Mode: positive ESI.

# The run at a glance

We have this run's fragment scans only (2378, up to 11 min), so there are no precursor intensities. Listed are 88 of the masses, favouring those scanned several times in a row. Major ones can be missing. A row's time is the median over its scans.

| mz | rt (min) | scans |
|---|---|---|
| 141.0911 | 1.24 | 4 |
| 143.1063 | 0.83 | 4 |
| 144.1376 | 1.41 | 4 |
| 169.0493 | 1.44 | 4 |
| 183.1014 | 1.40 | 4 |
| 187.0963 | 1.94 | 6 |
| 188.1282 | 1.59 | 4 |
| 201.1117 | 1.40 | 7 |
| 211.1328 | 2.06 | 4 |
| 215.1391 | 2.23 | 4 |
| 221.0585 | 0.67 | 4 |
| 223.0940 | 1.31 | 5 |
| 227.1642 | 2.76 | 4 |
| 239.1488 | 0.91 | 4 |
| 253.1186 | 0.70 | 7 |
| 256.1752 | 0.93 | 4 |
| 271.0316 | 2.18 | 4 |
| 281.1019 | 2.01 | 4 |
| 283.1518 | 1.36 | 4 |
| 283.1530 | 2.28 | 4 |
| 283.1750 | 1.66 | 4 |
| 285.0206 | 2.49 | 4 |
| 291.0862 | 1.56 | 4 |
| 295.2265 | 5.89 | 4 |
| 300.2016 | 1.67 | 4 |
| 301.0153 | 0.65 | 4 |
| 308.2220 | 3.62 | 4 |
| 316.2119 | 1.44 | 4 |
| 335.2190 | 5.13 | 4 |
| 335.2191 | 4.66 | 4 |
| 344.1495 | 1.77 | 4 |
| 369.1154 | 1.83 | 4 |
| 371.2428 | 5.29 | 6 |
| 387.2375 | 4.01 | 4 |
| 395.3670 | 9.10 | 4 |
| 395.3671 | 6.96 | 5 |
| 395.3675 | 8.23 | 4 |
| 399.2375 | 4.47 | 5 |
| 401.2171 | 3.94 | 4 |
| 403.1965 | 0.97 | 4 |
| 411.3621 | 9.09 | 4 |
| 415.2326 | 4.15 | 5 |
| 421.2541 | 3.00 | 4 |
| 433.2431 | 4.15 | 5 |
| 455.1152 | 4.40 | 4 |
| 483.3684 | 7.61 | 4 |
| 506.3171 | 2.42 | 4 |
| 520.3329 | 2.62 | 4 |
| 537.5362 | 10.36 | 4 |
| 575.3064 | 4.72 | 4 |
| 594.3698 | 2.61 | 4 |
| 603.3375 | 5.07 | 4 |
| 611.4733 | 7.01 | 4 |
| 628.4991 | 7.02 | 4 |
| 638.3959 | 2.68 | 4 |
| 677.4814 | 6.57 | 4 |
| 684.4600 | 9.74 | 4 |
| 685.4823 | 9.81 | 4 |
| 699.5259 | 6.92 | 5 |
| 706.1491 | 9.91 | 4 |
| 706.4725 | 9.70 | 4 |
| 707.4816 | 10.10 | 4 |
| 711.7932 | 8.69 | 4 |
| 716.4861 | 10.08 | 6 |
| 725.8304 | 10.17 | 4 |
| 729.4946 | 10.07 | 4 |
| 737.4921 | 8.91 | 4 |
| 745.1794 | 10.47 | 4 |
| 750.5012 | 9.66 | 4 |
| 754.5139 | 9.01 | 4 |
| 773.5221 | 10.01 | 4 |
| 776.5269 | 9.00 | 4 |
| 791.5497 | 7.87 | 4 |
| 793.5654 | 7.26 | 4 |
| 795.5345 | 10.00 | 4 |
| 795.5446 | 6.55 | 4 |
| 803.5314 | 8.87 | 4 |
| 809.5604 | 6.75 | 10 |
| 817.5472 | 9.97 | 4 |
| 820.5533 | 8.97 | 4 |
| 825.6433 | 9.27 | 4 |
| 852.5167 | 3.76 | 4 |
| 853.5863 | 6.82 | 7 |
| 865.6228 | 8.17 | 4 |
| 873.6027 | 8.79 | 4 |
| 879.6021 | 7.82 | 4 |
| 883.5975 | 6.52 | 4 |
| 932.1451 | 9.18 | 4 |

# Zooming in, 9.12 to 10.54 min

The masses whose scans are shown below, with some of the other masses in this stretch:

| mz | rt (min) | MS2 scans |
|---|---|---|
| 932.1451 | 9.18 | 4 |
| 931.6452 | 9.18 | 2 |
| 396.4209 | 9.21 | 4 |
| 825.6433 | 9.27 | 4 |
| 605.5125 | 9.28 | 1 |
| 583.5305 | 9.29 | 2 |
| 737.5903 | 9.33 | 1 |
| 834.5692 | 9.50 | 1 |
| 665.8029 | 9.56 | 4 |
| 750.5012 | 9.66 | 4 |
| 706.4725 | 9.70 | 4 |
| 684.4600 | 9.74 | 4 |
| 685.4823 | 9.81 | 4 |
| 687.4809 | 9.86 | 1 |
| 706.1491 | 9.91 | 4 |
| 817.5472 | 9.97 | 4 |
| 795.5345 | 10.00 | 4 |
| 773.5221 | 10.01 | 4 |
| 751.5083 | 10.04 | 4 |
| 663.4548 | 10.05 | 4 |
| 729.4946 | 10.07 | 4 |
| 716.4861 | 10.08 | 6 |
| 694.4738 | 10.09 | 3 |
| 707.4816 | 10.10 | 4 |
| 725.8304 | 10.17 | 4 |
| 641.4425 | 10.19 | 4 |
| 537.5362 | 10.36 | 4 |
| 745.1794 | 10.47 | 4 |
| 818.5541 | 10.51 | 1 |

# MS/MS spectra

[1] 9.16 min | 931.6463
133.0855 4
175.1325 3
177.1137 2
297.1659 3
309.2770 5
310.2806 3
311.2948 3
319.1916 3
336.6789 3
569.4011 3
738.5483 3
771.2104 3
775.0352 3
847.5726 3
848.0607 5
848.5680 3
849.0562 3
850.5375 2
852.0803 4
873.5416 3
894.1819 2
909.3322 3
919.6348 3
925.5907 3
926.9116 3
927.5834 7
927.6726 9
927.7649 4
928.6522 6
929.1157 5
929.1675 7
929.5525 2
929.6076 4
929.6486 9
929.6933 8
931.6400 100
Formula: undetermined. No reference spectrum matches.

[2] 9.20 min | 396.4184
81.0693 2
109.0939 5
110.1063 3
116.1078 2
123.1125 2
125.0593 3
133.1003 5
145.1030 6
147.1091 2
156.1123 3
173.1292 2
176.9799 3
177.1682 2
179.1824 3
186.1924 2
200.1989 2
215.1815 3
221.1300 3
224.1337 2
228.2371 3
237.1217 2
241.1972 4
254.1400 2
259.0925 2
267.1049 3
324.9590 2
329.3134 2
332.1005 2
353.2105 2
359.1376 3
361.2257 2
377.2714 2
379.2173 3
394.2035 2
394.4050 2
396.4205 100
By mass alone: 156.1123 C7H14N3O+, 125.0593 C7H9O2+, 81.0693 C6H9+. Formula: undetermined. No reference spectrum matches.

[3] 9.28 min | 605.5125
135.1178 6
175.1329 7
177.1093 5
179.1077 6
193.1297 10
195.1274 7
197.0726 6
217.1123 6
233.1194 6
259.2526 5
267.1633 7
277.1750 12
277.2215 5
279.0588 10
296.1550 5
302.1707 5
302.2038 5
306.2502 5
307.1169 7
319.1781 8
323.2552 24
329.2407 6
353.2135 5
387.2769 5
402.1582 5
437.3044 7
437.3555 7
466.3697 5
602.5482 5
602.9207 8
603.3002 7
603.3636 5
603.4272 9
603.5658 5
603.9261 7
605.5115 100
Best ion formula, uncertain: C36H70NaO5+. Another ion of the same compound would help confirm this.

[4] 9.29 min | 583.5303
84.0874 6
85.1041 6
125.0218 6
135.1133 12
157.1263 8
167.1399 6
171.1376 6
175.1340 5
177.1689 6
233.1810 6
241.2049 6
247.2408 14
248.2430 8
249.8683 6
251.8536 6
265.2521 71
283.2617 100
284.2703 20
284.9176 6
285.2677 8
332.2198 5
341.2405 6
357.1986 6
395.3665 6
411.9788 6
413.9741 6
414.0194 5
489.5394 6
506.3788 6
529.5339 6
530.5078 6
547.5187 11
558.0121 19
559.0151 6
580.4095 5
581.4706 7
C36H71O5+; most likely C36H70O5 as [M+H]+. No structure assigned.
Peaks:
- 283.2617 = C18H35O2+
- 265.2521 = C18H33O+
- 247.2408 = C18H31+
- 171.1376 = C10H19O2+

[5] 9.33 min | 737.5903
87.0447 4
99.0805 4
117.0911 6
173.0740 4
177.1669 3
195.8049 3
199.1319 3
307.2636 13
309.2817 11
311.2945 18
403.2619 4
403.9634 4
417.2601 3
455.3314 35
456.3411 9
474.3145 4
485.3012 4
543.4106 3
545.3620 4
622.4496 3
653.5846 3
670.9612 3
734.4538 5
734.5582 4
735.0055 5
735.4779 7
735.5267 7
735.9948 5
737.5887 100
By mass alone: 117.0911 C6H13O2+, 99.0805 C6H11O+. Formula: undetermined. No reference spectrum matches.

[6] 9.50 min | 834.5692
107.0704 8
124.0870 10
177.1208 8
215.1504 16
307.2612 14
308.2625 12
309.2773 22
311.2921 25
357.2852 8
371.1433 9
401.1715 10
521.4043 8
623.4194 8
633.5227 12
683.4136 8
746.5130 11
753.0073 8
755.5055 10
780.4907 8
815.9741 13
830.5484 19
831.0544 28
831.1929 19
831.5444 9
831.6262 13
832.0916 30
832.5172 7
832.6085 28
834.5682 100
By mass alone: 124.0870 C6H10N3+, 107.0704 C4H11O3+. Formula: undetermined. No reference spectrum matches.

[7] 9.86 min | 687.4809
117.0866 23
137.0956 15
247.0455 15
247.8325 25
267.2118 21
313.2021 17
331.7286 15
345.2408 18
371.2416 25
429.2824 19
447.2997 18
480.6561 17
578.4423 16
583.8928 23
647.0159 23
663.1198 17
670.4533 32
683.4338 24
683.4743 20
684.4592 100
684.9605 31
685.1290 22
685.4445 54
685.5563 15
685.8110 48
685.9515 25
Losses from the precursor: NH3 to 670.4533. By mass alone: 137.0956 C9H13O+. Formula: undetermined. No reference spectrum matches.

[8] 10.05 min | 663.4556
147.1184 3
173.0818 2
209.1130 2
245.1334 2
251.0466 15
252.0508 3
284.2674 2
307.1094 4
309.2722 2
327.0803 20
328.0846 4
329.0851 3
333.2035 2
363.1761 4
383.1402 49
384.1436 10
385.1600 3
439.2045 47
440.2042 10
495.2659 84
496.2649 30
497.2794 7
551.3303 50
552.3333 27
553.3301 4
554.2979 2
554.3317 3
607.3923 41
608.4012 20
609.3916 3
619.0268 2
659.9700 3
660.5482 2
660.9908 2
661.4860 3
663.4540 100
Tris(2,4-di-tert-butylphenyl)phosphate, C42H63O4P, [M+H]+, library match (level 2). SMILES CC(C)(C)c1ccc(OP(=O)(Oc2ccc(C(C)(C)C)cc2C(C)(C)C)Oc2ccc(C(C)(C)C)cc2C(C)(C)C)c(C(C)(C)C)c1.
Peaks:
- 663.4540 = C42H64O4P+ (precursor)
- 607.3923 = C38H56O4P+
- 552.3333 = C34H49O4P+•
- 495.2659 = C30H40O4P+
- 383.1402 = C22H24O4P+

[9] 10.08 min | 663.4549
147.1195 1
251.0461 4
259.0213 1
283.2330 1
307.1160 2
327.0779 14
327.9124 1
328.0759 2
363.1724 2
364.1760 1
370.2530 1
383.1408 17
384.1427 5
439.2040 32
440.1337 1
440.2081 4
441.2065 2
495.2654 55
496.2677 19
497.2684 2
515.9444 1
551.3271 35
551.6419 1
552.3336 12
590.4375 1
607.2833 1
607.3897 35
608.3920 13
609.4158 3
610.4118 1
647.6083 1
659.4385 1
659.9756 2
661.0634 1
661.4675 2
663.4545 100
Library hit: Tris(2,4-di-tert-butylphenyl)phosphate; C42H63O4P; [M+H]+; CC(C)(C)c1ccc(OP(=O)(Oc2ccc(C(C)(C)C)cc2C(C)(C)C)Oc2ccc(C(C)(C)C)cc2C(C)(C)C)c(C(C)(C)C)c1. No standard was run, so an isomer is possible.
Peaks:
- 663.4545 = C42H64O4P+ (precursor)
- 607.3897 = C38H56O4P+
- 552.3336 = C34H49O4P+•
- 551.3271 = C34H48O4P+
- 495.2654 = C30H40O4P+
- 439.2040 = C26H32O4P+
- 383.1408 = C22H24O4P+
- 327.0779 = C18H16O4P+

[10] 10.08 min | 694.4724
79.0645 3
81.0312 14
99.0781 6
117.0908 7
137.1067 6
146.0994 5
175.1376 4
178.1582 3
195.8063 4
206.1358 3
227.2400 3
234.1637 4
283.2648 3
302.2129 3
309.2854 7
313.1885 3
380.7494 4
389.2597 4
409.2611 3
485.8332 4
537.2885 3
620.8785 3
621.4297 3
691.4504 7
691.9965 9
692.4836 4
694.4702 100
By mass alone: 137.1067 C8H13N2+, 117.0908 C6H13O2+. Formula: undetermined. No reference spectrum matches.

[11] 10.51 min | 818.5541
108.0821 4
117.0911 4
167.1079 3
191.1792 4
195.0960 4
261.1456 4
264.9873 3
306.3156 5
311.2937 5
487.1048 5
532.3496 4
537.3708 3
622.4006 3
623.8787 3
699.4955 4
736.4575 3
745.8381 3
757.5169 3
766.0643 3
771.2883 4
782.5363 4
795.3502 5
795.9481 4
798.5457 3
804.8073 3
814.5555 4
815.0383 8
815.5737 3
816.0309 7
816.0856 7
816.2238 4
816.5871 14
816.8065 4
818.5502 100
Losses from the precursor: HF to 798.5457. By mass alone: 117.0911 C6H13O2+. Formula: undetermined. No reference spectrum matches.

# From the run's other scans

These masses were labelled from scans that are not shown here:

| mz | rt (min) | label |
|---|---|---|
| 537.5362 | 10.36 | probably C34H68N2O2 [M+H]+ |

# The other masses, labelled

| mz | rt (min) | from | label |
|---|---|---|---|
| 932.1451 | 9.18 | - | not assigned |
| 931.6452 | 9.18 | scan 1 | not assigned |
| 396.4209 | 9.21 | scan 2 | not assigned |
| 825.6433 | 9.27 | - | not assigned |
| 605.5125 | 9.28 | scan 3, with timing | probably [M+Na]+ of the molecule that gives 583.5305 (C36H70O5) |
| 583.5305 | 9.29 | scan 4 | probably C36H70O5 [M+H]+ |
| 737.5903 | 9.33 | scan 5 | not assigned |
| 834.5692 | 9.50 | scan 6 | not assigned |
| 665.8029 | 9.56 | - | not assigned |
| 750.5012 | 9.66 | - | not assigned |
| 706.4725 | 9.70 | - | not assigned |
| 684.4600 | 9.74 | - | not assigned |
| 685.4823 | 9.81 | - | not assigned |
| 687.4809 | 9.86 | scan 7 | not assigned |
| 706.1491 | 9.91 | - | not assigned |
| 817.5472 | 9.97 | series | likely a PEG-type polymer or detergent, one of a series with steps of C2H4O |
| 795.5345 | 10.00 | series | likely a PEG-type polymer or detergent, one of a series with steps of C2H4O |
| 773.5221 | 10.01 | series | likely a PEG-type polymer or detergent, one of a series with steps of C2H4O |
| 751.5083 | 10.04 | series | likely a PEG-type polymer or detergent, one of a series with steps of C2H4O |
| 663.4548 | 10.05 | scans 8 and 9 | putatively Tris(2,4-di-tert-butylphenyl)phosphate, C42H63O4P [M+H]+, usually a lab contaminant |
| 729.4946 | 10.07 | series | likely a PEG-type polymer or detergent, one of a series with steps of C2H4O |
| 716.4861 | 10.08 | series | likely a PEG-type polymer or detergent, one of a series with steps of C2H4O |
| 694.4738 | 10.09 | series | likely a PEG-type polymer or detergent, one of a series with steps of C2H4O |
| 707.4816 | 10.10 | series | likely a PEG-type polymer or detergent, one of a series with steps of C2H4O |
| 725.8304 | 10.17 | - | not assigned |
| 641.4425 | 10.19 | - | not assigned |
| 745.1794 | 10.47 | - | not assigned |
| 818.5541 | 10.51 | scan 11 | not assigned |

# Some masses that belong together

- At 9.29 min, 2 masses probably come from one molecule, C36H70O5: 583.5305 [M+H]+ and 605.5125 [M+Na]+.